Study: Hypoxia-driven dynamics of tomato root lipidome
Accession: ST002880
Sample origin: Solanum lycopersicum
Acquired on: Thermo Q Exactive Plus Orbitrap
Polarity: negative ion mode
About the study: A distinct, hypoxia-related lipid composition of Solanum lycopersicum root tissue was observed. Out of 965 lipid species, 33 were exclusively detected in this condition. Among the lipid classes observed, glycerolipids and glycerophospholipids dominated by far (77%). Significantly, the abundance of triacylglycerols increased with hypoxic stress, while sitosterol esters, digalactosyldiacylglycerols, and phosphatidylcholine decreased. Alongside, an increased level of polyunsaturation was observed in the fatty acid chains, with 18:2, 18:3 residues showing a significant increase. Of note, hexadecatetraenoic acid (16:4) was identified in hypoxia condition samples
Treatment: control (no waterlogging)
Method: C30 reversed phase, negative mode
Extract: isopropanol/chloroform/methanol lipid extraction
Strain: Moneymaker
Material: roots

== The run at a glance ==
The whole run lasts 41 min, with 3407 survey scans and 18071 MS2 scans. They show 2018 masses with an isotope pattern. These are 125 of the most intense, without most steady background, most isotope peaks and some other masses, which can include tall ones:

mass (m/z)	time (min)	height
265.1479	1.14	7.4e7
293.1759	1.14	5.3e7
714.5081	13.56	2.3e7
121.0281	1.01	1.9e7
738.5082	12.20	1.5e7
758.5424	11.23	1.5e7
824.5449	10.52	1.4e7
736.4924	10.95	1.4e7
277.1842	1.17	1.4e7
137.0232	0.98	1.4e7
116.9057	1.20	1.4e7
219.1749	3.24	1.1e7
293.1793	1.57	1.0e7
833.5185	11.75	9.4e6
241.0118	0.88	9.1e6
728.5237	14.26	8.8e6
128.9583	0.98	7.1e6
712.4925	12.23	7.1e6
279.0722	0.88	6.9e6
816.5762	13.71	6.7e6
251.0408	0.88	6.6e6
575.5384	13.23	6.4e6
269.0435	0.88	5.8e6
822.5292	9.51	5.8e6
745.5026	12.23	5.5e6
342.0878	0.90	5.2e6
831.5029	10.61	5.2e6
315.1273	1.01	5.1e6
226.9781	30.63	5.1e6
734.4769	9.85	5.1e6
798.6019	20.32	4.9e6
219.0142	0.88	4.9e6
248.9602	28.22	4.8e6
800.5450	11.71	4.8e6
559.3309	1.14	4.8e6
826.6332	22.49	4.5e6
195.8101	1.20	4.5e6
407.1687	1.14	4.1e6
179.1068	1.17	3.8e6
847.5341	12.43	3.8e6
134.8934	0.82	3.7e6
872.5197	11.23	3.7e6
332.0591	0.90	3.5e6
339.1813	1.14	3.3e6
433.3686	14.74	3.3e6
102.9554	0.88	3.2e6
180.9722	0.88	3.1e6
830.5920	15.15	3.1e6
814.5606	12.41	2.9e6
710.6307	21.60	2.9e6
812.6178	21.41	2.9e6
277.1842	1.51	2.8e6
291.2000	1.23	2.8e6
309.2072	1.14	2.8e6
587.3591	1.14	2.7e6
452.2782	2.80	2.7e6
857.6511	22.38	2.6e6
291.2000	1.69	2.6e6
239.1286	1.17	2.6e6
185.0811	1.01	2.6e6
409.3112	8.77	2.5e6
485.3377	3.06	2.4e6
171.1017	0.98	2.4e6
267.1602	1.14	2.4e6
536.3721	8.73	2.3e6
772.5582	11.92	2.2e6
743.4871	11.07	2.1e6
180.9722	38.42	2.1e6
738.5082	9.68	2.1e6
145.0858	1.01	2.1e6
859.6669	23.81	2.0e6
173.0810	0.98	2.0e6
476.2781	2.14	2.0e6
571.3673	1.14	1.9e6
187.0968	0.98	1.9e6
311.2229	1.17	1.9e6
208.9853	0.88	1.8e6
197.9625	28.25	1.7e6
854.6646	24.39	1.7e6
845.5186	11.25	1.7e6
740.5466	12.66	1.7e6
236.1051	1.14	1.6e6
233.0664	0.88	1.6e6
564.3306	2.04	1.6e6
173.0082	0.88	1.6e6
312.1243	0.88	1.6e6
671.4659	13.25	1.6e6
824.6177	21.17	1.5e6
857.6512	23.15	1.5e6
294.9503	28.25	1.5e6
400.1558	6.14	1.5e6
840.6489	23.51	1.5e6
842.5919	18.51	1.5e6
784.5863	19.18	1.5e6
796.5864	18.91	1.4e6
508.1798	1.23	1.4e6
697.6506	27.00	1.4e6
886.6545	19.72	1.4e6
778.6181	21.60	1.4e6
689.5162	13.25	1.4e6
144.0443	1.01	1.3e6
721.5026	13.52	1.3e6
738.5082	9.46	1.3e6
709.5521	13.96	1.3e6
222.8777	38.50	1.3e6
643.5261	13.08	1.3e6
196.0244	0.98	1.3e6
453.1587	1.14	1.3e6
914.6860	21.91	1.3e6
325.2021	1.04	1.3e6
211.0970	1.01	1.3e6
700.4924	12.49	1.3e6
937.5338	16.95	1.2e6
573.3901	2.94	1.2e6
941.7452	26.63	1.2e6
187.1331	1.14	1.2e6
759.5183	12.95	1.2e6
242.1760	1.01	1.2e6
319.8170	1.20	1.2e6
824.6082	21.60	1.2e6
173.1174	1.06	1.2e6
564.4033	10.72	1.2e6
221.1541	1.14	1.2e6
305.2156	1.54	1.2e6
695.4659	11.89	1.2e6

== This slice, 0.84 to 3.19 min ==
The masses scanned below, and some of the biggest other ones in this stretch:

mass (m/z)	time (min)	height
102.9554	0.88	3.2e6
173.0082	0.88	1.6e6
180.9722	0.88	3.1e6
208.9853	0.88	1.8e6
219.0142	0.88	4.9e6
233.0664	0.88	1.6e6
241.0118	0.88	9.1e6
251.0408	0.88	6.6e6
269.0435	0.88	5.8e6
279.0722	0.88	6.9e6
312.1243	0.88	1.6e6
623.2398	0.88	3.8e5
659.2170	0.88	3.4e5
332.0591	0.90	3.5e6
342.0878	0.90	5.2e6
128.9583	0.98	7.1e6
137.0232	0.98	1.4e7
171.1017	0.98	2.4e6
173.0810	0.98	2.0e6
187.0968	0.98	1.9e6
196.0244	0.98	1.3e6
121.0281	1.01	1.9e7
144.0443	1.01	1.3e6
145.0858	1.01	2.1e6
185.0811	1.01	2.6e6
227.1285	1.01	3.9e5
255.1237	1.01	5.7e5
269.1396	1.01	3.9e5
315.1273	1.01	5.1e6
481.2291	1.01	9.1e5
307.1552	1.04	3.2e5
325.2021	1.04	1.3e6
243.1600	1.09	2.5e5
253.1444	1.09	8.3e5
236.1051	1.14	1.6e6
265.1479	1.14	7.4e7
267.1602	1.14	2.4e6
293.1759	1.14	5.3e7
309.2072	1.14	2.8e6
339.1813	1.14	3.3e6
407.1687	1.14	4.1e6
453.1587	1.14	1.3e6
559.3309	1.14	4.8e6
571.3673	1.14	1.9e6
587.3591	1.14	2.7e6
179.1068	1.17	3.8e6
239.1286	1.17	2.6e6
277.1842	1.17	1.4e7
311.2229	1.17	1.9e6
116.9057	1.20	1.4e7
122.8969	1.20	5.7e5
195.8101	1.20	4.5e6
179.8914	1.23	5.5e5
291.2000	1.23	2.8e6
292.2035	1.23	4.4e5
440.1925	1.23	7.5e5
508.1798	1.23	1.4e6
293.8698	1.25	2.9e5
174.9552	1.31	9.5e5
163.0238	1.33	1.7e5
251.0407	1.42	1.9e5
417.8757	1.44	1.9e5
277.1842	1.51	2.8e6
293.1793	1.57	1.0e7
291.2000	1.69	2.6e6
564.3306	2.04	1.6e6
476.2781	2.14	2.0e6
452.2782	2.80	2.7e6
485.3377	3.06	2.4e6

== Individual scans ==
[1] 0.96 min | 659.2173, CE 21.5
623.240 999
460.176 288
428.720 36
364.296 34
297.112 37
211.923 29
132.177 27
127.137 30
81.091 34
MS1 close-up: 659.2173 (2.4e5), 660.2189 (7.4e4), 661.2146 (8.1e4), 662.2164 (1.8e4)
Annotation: [M+Cl]- of C36H36N2O8; best candidate, uncertain: Grossamide or its isomer, COc1cc(C2Oc3c(OC)cc(C=CC(=O)NCCc4ccc(O)cc4)cc3C2C(=O)NCCc2ccc(O)cc2)ccc1O.
Candidates for C36H36N2O8 [M+Cl]-, with the chance of each:
  Grossamide or its isomer, COc1cc(C2Oc3c(OC)cc(C=CC(=O)NCCc4ccc(O)cc4)cc3C2C(=O)NCCc2ccc(O)cc2)ccc1O: 51%
  Cannabisin D, COc1cc(C2c3cc(O)c(OC)cc3C=C(C(=O)NCCc3ccc(O)cc3)C2C(=O)NCCc2ccc(O)cc2)ccc1O: 8%
  Heliotropamide, COc1cc(C=C2C(=O)N(CCc3ccc(O)cc3)C(c3ccc(O)c(OC)c3)C2C(=O)NCCc2ccc(O)cc2)ccc1O: 7%
  COc1cc(C=C(C(=O)NCCc2ccc(O)cc2)C(=Cc2ccc(O)c(OC)c2)C(=O)NCCc2ccc(O)cc2)ccc1O: 4%
  something else: 30%
Fragment ions:
  460.176: C27H26NO6-
  623.240: C36H35N2O8- loss of HCl

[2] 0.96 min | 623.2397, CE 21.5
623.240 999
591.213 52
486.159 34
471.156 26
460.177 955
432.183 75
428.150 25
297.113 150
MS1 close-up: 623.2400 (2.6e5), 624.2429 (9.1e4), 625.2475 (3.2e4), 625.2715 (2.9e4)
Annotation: Elutes with scan 1, and together they fit one molecule, C36H36N2O8, as [M+Cl]- there and [M-H]- here. Likely Grossamide or its isomer, COc1cc(C2Oc3c(OC)cc(C=CC(=O)NCCc4ccc(O)cc4)cc3C2C(=O)NCCc2ccc(O)cc2)ccc1O or a close isomer (C36H36N2O8, [M-H]-).
Fragment ions:
  297.113: C18H17O4-
  460.177: C27H26NO6-
  591.213: C35H31N2O7- loss of CH4O
  623.240: precursor

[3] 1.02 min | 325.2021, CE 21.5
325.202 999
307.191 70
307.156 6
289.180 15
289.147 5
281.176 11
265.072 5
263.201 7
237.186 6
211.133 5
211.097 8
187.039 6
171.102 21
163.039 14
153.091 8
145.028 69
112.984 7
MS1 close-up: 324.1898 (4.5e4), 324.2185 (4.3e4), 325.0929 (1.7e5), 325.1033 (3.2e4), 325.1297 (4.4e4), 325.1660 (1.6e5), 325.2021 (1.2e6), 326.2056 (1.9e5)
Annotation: Ion C18H29O5-, likely [M-H]- of C18H30O5; structure open.
Fragment ions:
  163.039: C9H7O3-
  171.102: C9H15O3-
  211.097: C11H15O4-
  211.133: C12H19O3-
  237.186: C15H25O2- loss of C3H4O3
  263.201: C17H27O2- loss of CH2O3
  281.176: C16H25O4- loss of C2H4O
  289.180: C18H25O3- loss of 2 H2O
  307.191: C18H27O4- loss of H2O
  325.202: precursor

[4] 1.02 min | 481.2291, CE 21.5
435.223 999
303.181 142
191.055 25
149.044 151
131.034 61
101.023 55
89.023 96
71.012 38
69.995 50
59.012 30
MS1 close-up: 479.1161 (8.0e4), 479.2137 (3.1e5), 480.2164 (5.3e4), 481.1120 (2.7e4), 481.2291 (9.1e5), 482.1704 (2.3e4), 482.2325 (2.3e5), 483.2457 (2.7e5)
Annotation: Ion formula C21H37O12-; adduct and structure open. Class: Fatty Acyls.
Fragment ions:
  303.181: C15H27O6-
  435.223: C20H35O10- loss of CH2O2

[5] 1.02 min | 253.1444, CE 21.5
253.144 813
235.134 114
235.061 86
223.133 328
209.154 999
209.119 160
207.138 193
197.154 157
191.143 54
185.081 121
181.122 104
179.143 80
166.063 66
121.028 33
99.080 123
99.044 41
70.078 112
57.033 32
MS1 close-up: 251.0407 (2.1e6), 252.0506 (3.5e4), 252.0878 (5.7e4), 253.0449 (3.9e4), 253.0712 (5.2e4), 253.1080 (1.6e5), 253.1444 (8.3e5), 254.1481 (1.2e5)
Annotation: Ion formula C14H21O4-; adduct and structure open.
Fragment ions:
  181.122: C11H17O2- loss of C3H4O2
  185.081: C9H13O4- loss of C5H8
  191.143: C13H19O- loss of CH2O3
  197.154: C12H21O2- loss of C2O2
  207.138: C13H19O2- loss of CH2O2
  209.154: C13H21O2- loss of CO2
  223.133: C13H19O3- loss of CH2O
  235.134: C14H19O3- loss of H2O
  253.144: precursor

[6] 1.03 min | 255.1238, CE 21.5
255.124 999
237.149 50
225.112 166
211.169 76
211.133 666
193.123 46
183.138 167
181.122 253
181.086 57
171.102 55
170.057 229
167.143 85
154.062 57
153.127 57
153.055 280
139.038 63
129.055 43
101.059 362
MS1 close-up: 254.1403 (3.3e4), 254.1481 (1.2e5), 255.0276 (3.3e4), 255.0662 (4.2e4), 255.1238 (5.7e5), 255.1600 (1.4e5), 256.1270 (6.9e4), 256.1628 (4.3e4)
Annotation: Ion formula C13H19O5-; adduct and structure open.
Fragment ions:
  153.055: C8H9O3-
  167.143: C11H19O- loss of C2O4
  171.102: C9H15O3- loss of C4H4O2
  181.086: C10H13O3- loss of C3H6O2
  183.138: C11H19O2- loss of C2O3
  193.123: C12H17O2- loss of CH2O3
  211.133: C12H19O3- loss of CO2
  225.112: C12H17O4- loss of CH2O
  255.124: precursor

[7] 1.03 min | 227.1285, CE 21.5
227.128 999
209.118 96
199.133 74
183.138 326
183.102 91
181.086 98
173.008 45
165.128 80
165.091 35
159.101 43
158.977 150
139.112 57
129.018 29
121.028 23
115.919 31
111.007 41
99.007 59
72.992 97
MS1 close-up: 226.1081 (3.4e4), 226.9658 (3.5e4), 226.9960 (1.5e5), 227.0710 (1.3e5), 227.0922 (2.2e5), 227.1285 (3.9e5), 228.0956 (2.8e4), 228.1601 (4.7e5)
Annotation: Ion C12H19O4-, likely [M-H]- of C12H20O4; structure open.
Fragment ions:
  165.128: C11H17O- loss of CH2O3
  181.086: C10H13O3- loss of C2H6O
  183.102: C10H15O3- loss of C2H4O
  183.138: C11H19O2- loss of CO2
  209.118: C12H17O3- loss of H2O
  227.128: precursor

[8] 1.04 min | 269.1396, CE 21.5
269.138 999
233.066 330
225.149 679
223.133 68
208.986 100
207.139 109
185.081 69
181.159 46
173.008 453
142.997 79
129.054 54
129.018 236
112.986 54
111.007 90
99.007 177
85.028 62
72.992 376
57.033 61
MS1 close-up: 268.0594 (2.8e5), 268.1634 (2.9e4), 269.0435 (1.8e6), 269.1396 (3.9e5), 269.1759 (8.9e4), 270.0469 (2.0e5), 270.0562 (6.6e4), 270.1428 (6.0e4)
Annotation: Ion formula C14H21O5-; adduct and structure open. The spectrum may be mixed.

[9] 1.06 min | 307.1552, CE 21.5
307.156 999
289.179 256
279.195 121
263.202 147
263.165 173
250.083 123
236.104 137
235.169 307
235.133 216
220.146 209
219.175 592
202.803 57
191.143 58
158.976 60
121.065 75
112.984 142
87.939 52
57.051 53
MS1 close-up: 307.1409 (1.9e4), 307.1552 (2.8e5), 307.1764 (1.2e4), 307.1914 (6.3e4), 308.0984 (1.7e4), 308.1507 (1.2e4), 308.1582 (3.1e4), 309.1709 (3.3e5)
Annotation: Ion formula C17H23O5-; adduct and structure open.
Fragment ions:
  191.143: C13H19O-
  219.175: C15H23O- loss of C2O4
  220.146: C14H20O2-•
  235.133: C14H19O3- loss of C3H4O2
  235.169: C15H23O2- loss of C2O3
  236.104: C13H16O4-•
  263.165: C16H23O3- loss of CO2
  307.156: precursor

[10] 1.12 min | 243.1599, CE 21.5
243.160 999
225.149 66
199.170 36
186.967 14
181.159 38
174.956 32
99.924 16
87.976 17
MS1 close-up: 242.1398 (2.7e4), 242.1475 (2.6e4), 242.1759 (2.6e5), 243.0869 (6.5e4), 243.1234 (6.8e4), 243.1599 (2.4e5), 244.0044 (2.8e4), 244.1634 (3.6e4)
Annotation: Ion formula C13H23O4-; adduct and structure open. Class: Fatty Acyls.
Fragment ions:
  181.159: C12H21O- loss of CH2O3
  199.170: C12H23O2- loss of CO2
  225.149: C13H21O3- loss of H2O
  243.160: precursor

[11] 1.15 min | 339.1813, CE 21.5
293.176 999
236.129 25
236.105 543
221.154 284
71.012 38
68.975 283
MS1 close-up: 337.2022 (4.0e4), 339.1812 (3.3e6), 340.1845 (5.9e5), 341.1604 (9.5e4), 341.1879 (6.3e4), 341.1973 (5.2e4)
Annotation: Ion formula C18H27O6-; adduct and structure open.
Fragment ions:
  221.154: C14H21O2-
  236.105: C13H16O4-•
  293.176: C17H25O4- loss of CH2O2

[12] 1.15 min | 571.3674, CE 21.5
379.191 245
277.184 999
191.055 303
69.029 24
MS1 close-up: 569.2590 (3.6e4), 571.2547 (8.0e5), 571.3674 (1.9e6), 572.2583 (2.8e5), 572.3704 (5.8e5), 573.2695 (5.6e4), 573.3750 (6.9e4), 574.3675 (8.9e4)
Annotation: Tentative formulas, best first: C25H56N4O6PS- 0.31.

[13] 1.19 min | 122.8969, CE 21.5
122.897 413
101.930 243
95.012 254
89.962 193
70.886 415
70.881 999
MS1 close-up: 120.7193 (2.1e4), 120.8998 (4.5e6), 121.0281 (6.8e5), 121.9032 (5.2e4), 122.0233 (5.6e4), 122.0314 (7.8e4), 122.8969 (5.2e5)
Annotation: Reads as inorganic or metal-containing ion.

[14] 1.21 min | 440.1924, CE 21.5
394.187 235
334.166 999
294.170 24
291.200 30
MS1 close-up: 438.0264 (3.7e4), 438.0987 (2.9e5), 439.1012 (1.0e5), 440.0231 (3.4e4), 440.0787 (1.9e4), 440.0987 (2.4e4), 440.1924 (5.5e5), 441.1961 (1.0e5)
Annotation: Ion formula C21H30NO9-; adduct and structure open.
Fragment ions:
  334.166: C18H24NO5-
  394.187: C20H28NO7- loss of CH2O2

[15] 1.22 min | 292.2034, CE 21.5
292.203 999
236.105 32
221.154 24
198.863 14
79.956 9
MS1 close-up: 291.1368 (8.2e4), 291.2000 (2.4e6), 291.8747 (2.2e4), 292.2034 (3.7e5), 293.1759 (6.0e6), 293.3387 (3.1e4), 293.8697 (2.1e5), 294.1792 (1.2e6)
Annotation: Ion formula probably C15H31O3S-. What was isolated is the M+1 isotope of that ion.

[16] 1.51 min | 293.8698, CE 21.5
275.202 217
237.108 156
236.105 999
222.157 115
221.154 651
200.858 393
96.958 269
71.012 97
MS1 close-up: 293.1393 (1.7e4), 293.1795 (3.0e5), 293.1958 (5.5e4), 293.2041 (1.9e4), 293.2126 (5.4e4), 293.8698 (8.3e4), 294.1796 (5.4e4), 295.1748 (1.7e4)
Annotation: Reads as inorganic or metal-containing ion. A better scan would help confirm this. The spectrum may be mixed.

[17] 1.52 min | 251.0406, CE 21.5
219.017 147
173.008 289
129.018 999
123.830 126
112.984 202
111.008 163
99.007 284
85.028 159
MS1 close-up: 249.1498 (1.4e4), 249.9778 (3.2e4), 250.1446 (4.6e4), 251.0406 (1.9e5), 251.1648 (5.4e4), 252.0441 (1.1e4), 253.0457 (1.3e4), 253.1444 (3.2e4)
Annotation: Ion formula C8H11O9-; adduct and structure open.

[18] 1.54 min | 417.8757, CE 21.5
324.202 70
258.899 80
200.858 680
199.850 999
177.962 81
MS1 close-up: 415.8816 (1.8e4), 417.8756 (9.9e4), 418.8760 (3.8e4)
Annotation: Reads as inorganic or metal-containing ion.

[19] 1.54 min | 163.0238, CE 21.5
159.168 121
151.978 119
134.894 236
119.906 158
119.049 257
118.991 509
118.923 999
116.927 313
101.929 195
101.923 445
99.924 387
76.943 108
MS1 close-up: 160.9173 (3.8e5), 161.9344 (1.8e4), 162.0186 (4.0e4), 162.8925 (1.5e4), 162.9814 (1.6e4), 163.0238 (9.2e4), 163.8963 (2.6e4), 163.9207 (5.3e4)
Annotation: Reads as inorganic or metal-containing ion.

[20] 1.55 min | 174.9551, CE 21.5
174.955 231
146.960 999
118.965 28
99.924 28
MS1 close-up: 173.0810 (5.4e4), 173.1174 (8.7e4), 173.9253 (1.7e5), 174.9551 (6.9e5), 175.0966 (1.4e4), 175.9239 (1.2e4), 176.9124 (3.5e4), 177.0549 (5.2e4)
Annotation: Reads as calcium adduct ion (CaC3H3O6-).

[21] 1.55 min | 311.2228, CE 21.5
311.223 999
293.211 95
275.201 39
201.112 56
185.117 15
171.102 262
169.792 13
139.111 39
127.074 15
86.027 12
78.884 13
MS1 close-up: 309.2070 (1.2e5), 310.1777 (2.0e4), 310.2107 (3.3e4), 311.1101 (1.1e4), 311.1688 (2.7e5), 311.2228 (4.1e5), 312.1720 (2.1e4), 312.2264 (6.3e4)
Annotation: Ion C18H31O4-, likely [M-H]- of C18H32O4; structure open. A better scan would help confirm this.
Fragment ions:
  171.102: C9H15O3-
  201.112: C10H17O4-
  275.201: C18H27O2- loss of 2 H2O
  293.211: C18H29O3- loss of H2O
  311.223: precursor

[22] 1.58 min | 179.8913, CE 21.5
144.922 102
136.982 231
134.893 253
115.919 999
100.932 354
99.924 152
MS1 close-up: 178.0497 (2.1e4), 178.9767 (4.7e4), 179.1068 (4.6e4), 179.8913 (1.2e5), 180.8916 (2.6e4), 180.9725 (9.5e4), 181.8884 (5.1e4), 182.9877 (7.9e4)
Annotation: Reads as inorganic or metal-containing ion.

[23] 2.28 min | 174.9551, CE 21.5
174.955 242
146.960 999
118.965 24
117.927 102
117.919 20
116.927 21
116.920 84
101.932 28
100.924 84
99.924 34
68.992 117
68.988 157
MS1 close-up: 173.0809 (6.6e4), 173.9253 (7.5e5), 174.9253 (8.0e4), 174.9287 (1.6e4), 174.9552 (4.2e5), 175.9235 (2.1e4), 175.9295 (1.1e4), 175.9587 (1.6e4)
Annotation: Reads as inorganic or metal-containing ion.

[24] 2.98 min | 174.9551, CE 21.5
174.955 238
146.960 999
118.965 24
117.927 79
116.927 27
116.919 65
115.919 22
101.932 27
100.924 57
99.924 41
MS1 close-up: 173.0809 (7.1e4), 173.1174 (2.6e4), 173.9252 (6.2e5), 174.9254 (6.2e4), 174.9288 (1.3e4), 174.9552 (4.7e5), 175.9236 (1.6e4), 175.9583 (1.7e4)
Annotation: Reads as inorganic or metal-containing ion.

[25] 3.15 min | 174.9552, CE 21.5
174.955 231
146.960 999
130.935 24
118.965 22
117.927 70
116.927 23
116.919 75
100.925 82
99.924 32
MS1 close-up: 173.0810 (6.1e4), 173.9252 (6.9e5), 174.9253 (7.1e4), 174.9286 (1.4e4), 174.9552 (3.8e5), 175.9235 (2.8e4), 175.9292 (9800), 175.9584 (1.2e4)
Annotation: Reads as inorganic or metal-containing ion.

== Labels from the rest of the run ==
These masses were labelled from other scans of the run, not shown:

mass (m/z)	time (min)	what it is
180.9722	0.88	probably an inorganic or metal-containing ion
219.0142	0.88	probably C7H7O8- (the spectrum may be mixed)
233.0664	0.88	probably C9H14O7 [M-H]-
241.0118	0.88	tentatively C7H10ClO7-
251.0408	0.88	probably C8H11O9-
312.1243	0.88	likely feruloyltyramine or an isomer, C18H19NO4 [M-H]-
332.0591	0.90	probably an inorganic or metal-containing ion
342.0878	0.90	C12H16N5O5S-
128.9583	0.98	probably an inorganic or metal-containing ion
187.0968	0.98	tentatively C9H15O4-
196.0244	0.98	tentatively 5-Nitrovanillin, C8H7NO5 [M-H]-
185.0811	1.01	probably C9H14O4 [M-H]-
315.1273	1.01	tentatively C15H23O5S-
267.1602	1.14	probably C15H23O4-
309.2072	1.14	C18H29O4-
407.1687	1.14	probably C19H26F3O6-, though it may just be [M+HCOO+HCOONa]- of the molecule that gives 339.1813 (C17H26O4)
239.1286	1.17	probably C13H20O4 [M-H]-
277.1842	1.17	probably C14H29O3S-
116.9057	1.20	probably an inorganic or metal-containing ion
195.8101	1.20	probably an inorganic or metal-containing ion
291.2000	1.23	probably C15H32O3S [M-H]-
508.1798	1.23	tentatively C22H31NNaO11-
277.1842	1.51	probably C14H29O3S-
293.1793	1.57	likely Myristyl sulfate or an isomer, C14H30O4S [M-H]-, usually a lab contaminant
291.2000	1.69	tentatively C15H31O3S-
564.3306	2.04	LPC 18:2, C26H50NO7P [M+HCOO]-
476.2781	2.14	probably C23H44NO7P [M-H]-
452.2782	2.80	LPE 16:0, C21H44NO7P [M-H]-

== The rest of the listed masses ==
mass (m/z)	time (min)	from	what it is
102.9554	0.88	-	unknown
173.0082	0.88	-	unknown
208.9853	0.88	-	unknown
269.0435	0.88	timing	probably [M+Cl]- of the molecule that gives 233.0664 (C9H14O7)
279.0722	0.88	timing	probably [M+HCOO]- of the molecule that gives 233.0664 (C9H14O7)
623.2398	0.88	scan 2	likely Grossamide or its isomer, C36H36N2O8 [M-H]-
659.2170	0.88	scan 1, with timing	probably [M+Cl]- of the molecule that gives 623.2398 (likely Grossamide or its isomer)
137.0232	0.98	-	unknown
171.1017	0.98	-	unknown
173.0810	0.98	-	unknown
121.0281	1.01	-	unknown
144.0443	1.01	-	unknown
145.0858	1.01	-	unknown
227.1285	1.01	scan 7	probably C12H20O4 [M-H]-
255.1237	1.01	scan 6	C13H19O5-
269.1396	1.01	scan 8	probably C14H21O5- (the spectrum may be mixed)
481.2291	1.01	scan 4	C21H37O12-
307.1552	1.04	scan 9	C17H23O5-
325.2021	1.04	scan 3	probably C18H30O5 [M-H]-
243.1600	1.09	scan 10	C13H23O4-
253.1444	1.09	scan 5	C14H21O4-
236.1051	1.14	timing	probably an in-source fragment of the molecule that gives 339.1813 (C17H26O4)
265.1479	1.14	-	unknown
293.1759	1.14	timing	probably [M-H]- of the molecule that gives 339.1813 (C17H26O4)
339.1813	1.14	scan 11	C18H27O6-, which with 293.1759, 587.3591 and 236.1051 fits [M+HCOO]- of C17H26O4
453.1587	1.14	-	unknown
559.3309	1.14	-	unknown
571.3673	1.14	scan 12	unknown
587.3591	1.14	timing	probably [2M-H]- of the molecule that gives 339.1813 (C17H26O4)
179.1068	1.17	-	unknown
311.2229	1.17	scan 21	probably C18H32O4 [M-H]-
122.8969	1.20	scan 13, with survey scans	probably an isotope peak of 120.8998
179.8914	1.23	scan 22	probably an inorganic or metal-containing ion
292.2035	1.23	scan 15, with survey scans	probably an isotope peak of 291.2000
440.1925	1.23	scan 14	C21H30NO9-
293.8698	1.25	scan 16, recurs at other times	probably an inorganic or metal-containing ion (perhaps background, or a peak's tail)
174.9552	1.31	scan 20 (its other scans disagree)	probably a calcium adduct ion
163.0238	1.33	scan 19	probably an inorganic or metal-containing ion
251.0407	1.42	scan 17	probably C8H11O9-
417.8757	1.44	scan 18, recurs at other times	probably an inorganic or metal-containing ion (perhaps background, or a peak's tail)
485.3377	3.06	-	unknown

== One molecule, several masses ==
- At 0.88 min, 2 masses probably come from one molecule, likely Grossamide or its isomer (C36H36N2O8): 623.2398 [M-H]- and 659.2170 [M+Cl]-.
- At 0.88 min, 3 masses probably come from one molecule, C9H14O7: 233.0664 [M-H]-, 279.0722 [M+HCOO]- and 269.0435 [M+Cl]-.
- At 1.14 min, 4 masses probably come from one molecule, C17H26O4: 339.1813 [M+HCOO]-, 293.1759 [M-H]-, 587.3591 [2M-H]- and 236.1051 fragment.